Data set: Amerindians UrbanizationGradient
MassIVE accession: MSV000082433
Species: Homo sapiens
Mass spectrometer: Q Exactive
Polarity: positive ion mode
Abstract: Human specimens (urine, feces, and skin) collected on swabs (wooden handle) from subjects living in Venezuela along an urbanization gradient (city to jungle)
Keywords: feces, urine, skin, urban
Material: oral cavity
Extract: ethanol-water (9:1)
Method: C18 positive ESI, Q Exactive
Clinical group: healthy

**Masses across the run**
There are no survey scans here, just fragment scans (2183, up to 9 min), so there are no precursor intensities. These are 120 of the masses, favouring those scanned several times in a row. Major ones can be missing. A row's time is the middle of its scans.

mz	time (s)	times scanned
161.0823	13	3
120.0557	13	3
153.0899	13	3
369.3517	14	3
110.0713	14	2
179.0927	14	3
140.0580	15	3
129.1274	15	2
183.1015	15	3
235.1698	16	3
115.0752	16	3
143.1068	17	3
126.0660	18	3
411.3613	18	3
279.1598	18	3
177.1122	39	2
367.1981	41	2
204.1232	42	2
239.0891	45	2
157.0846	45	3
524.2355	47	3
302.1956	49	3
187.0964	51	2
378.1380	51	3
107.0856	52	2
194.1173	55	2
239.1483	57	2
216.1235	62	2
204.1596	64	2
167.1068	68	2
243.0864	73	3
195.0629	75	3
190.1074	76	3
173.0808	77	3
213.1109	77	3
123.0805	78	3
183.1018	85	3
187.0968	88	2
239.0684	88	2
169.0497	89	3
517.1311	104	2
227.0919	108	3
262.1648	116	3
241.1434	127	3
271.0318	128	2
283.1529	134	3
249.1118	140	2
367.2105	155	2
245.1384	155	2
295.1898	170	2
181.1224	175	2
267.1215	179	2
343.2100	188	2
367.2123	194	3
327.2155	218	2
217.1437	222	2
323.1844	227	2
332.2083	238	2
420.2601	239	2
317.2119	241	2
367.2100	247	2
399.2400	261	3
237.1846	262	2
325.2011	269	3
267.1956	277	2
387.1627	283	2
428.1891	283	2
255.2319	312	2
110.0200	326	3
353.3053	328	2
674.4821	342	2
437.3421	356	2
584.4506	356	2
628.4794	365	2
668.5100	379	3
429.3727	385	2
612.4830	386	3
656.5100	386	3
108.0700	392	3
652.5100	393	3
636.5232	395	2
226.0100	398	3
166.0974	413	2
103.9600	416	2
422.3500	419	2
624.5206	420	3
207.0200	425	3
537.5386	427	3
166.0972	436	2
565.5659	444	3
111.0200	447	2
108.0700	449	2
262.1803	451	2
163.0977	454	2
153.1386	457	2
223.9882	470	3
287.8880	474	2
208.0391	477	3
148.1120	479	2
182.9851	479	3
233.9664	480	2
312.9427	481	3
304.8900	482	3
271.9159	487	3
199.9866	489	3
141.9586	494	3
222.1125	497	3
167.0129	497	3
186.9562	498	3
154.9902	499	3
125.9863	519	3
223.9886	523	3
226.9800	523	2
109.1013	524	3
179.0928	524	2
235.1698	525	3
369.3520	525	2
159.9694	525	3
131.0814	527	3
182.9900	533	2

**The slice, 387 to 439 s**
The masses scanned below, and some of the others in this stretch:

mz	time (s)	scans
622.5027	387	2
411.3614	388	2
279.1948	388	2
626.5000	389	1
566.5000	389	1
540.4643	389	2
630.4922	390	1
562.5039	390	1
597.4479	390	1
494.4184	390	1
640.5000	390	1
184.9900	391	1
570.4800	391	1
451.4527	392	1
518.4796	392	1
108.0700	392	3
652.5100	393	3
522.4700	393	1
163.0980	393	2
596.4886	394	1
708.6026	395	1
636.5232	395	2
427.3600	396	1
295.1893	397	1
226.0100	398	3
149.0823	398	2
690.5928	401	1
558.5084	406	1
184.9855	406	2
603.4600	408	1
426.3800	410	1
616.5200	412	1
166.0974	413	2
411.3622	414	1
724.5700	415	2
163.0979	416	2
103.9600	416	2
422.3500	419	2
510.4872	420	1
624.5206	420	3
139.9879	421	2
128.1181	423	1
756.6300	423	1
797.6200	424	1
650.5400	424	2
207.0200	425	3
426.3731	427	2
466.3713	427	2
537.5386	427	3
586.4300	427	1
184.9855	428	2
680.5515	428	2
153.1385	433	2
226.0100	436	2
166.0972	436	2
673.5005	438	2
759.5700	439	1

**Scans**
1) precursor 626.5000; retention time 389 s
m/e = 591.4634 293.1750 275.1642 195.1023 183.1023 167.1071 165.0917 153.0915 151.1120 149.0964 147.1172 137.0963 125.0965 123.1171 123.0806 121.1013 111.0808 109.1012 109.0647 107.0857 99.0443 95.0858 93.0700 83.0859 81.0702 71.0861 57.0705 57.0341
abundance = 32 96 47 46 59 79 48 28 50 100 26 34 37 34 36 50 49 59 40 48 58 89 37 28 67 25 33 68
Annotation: Mass differences fit H2O + NH3 to 591.4634. Assigned product ions: 293.1750 C17H25O4+, 149.0964 C10H13O+, 95.0858 C7H11+. Ion formula probably C36H68NO7+. Confidence 0.67.

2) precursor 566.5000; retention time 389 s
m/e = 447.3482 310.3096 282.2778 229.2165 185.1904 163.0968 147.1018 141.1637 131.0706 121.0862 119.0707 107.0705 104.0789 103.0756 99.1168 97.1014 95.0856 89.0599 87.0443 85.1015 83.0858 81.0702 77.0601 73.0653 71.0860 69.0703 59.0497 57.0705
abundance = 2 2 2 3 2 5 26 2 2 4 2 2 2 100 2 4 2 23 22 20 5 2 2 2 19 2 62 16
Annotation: Assigned product ions: 103.0756 C5H11O2+, 59.0497 C3H7O+. Ion formula probably C31H68NO7+. Confidence 0.57.
Candidates for C31H64O7 [M+NH4]+, with the chance of each: CCCCCCCCCCCCCCCCCCOCCOCCOCCOCCOCCOCCOC (0.28); other (0.72)

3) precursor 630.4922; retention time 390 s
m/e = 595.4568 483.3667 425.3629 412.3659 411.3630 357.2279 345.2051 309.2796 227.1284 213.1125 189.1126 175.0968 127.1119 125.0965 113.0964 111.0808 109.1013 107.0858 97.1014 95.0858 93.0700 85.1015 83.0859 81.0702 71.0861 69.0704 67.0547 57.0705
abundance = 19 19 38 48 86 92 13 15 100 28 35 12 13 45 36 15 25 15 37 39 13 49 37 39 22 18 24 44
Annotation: Mass differences fit H2O + NH3 to 595.4568. Small ions: 95.0858 C7H11+, 85.1015 C6H13+, 83.0859 C6H11+, 81.0702 C6H9+, 57.0705 C4H9+.

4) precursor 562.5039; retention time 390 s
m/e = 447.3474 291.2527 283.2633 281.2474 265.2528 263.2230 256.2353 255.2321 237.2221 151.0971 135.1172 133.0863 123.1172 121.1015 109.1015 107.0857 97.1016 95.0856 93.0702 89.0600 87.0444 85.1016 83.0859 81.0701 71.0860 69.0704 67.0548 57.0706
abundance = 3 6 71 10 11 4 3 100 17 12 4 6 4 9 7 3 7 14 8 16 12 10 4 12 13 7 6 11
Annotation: Formula candidates: C32H68NO6+ 0.62. If right, neutral C32H64O6, [M+NH4]+. If C32H68NO6+: fragment formulas: 283.2633 C18H35O2+, 255.2321 C16H31O2+, 237.2221 C16H29O+, 95.0856 C7H11+.

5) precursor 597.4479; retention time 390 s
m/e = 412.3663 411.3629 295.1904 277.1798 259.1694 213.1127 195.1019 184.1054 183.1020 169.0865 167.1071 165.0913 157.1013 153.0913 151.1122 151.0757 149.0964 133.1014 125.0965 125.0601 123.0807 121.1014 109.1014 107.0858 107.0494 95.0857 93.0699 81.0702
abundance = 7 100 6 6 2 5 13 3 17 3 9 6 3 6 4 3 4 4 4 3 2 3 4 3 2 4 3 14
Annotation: Small ions: 81.0702 C6H9+. Formula candidates: C38H61O5+ 0.12.

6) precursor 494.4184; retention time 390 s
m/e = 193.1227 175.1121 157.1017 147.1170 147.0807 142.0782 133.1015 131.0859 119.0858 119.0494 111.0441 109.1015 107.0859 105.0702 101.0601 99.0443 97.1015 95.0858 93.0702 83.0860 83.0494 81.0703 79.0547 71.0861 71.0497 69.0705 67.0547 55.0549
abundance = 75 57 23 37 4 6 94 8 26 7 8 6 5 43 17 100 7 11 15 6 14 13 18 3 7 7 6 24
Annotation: Peaks explained: 193.1227 C12H17O2+, 99.0443 C5H7O2+. Ion C30H56NO4+, likely [M+NH4]+ of C30H52O4; structure open. Confidence 0.81.

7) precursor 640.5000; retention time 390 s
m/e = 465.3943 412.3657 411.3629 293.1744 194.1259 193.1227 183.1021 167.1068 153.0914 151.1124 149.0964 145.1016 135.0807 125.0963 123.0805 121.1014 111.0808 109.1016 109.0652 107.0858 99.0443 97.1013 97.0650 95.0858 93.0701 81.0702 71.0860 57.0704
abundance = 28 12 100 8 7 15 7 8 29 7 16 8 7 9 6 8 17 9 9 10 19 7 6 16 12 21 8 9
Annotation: Small ions: 111.0808 C7H11O+, 107.0858 C8H11+, 95.0858 C7H11+, 93.0701 C7H9+, 81.0702 C6H9+.

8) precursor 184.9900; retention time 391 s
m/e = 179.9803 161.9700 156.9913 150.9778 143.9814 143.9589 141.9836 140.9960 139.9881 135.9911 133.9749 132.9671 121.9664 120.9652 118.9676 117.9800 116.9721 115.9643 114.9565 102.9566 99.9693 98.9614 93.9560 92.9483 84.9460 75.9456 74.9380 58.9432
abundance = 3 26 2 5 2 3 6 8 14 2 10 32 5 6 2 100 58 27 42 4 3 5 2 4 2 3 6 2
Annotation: Reads as inorganic or metal-containing ion. Confidence 0.80.

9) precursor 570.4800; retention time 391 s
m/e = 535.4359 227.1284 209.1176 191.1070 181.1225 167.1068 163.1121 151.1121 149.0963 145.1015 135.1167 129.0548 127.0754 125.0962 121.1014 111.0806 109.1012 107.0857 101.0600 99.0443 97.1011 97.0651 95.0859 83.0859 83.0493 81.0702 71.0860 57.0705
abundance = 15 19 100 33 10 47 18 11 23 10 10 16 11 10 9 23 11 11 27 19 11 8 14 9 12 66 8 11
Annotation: Small ions: 107.0857 C8H11+, 101.0600 C5H9O2+, 95.0859 C7H11+, 81.0702 C6H9+, 57.0705 C4H9+.

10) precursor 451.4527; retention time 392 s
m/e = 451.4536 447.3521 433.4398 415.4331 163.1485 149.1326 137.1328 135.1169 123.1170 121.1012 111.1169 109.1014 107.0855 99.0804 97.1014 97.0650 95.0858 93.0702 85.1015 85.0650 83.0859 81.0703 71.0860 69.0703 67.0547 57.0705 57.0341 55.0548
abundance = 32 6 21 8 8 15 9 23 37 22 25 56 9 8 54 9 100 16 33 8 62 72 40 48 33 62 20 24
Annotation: Assigned ions: 95.0858 C7H11+, 81.0703 C6H9+. Ion formula probably C30H59O2+. Confidence 0.70.

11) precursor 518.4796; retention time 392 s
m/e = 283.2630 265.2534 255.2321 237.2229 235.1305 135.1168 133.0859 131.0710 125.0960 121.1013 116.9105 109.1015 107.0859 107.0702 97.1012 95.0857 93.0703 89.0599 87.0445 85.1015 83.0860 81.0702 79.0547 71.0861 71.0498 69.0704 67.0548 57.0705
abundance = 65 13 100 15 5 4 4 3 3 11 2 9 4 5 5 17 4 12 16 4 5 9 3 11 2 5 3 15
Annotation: Fragment formulas: 283.2630 C18H35O2+, 255.2321 C16H31O2+. Ion formula probably C30H64NO5+. Confidence 0.59.

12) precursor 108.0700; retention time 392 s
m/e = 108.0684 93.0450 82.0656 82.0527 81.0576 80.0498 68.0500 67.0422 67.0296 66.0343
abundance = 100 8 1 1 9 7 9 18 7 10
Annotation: Small ions: 93.0450 C5H5N2+, 80.0498 C5H6N+, 68.0500 C4H6N+, 67.0296 C3H3N2+, 66.0343 C4H4N+.

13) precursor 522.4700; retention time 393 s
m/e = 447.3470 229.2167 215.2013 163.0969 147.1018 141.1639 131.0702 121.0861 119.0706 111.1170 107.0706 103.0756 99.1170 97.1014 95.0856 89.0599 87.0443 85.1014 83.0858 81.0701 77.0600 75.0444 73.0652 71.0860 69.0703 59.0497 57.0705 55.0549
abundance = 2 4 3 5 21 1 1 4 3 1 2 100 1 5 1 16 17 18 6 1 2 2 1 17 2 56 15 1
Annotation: Small ions: 89.0599 C4H9O2+, 87.0443 C4H7O2+, 85.1014 C6H13+, 71.0860 C5H11+, 59.0497 C3H7O+.

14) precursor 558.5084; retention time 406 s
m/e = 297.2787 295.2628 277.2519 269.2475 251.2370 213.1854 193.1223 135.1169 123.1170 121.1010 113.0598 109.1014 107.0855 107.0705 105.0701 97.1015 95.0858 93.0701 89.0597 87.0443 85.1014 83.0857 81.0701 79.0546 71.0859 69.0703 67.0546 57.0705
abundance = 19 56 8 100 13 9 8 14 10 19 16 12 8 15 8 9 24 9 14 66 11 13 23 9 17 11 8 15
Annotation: Assigned product ions: 295.2628 C19H35O2+, 269.2475 C17H33O2+, 87.0443 C4H7O2+. Ion formula probably C33H68NO5+. Confidence 0.77.

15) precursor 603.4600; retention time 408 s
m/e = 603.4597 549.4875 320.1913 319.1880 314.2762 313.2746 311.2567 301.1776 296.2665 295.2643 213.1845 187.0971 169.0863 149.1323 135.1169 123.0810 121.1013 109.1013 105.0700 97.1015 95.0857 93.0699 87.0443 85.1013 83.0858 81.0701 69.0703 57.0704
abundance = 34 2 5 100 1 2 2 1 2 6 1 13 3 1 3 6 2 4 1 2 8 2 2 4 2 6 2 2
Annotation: Assigned product ions: 319.1880 C17H28NaO4+, 187.0971 C9H15O4+. Ion formula probably C35H64NaO6+. Confidence 0.61.

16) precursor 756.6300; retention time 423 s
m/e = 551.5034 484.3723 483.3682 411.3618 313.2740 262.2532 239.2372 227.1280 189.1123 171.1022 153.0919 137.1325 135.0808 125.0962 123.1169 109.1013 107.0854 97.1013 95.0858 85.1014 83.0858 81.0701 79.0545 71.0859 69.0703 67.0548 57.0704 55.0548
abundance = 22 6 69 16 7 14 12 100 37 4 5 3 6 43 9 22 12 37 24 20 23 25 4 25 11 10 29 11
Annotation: Ion C44H86NO8+, likely [M+NH4]+ of C44H82O8; structure open. Confidence 0.98.
Candidates for C44H82O8 [M+NH4]+, with the chance of each: CCCCCCCCCCCCCCCC(=O)OCC(COC(=O)CCCCCCCCCCCCCCC)OC(=O)CC(C)CCC(C)C(=O)O (0.05); other (0.95)

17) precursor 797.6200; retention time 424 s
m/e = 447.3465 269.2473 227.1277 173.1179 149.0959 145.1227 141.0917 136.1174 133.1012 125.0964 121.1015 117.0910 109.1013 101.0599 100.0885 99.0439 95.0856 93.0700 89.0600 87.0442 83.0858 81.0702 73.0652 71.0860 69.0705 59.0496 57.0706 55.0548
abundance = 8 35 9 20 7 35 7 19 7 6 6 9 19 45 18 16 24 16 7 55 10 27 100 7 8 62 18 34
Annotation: Small ions: 145.1227 C8H17O2+, 87.0442 C4H7O2+, 73.0652 C4H9O+, 59.0496 C3H7O+, 55.0548 C4H7+.

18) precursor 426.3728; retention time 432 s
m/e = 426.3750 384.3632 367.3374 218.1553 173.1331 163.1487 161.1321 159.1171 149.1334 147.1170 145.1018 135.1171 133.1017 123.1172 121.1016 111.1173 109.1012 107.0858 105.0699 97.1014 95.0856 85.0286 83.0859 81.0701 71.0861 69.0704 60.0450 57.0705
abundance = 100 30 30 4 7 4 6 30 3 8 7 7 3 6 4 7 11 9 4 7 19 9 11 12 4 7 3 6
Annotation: Mass differences fit C2H2O to 384.3632. Fragments: 384.3632 C27H46N+, 367.3374 C27H43+, 159.1171 C12H15+. Ion formula probably C29H48NO+. Confidence 0.76. Likely class: Steroids and steroid derivatives.
Candidates, with the chance of each: CC(=O)NC1CCC2(C)C(=CC=C3C2CCC2(C)C3CCC2C(C)CCCC(C)C)C1 as [M+H]+ (0.07); CC(=O)NC1CC2C3CCC(C(C)CCCC(C)C)C3(C)CCC2C2(C)CCC(O)CC12O as [M+H-2H2O]+ (0.04); other (0.89)

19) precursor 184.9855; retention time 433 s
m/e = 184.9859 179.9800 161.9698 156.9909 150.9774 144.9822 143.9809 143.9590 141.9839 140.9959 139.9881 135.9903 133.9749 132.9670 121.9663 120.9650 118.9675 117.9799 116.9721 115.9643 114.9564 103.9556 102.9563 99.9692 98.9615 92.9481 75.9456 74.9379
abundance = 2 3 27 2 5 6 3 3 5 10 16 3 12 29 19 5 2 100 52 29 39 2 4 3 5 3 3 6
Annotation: Reads as inorganic or metal-containing ion. Confidence 0.80.

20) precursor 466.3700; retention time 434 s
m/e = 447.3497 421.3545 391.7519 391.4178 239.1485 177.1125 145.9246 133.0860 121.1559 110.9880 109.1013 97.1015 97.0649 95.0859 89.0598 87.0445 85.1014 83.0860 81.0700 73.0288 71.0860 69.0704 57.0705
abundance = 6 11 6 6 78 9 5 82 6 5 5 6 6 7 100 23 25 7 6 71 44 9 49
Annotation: Small ions: 89.0598 C4H9O2+, 85.1014 C6H13+, 73.0288 C3H5O2+, 71.0860 C5H11+, 57.0705 C4H9+.

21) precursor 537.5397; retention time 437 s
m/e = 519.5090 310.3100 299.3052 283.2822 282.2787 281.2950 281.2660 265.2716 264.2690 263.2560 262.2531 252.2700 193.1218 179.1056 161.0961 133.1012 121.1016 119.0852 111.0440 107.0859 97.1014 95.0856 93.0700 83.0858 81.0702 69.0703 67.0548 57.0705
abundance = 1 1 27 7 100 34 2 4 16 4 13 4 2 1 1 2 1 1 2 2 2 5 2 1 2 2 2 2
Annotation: Fragments: 299.3052 C18H39N2O+, 282.2787 C18H36NO+, 281.2950 C18H37N2+. Ion formula probably C34H69N2O2+. Confidence 0.63.
Candidates for C34H68N2O2 [M+H]+, with the chance of each: N-[2-(hexadecanoylamino)ethyl]hexadecanamide, CCCCCCCCCCCCCCCC(=O)NCCNC(=O)CCCCCCCCCCCCCCC (0.26); N-(2-aminoethyl)-N-hexadecanoylhexadecanamide, CCCCCCCCCCCCCCCC(=O)N(CCN)C(=O)CCCCCCCCCCCCCCC (0.04); other (0.70)

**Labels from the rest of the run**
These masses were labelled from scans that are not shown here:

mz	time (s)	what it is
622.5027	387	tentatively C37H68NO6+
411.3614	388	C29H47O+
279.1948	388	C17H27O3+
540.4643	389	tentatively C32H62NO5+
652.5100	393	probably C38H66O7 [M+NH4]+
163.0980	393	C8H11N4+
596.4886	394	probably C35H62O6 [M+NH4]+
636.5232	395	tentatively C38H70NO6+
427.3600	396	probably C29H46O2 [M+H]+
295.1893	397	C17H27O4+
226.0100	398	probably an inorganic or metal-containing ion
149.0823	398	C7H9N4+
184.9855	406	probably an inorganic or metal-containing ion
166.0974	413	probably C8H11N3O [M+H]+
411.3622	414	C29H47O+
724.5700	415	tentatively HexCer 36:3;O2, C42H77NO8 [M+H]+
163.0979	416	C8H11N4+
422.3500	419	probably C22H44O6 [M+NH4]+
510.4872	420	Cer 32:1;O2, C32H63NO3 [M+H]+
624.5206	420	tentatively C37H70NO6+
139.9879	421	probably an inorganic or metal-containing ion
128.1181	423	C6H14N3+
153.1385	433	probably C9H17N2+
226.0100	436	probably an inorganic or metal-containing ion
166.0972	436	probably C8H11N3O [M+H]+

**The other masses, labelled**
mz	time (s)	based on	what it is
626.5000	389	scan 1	tentatively C36H68NO7+
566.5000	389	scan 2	tentatively C31H68NO7+, in a PEG-type series, so probably a contaminant
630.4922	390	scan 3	unknown
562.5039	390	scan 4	unknown
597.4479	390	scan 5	unknown
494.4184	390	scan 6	probably C30H52O4 [M+NH4]+
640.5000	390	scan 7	unknown
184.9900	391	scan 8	probably an inorganic or metal-containing ion
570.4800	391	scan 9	unknown
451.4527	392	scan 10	tentatively C30H59O2+
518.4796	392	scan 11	tentatively C30H64NO5+
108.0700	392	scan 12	unknown
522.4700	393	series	probably a PEG-type polymer or detergent, in a series 44.026 Da apart in neutral mass
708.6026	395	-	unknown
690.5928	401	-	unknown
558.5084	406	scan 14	tentatively C33H68NO5+
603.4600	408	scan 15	tentatively C35H64NaO6+
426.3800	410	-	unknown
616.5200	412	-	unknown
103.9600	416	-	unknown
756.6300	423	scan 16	probably C44H82O8 [M+NH4]+
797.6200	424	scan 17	unknown
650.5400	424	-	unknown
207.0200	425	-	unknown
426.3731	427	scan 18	tentatively C29H48NO+
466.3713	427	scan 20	unknown
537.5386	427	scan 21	tentatively C34H69N2O2+
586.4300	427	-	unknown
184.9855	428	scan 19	probably an inorganic or metal-containing ion
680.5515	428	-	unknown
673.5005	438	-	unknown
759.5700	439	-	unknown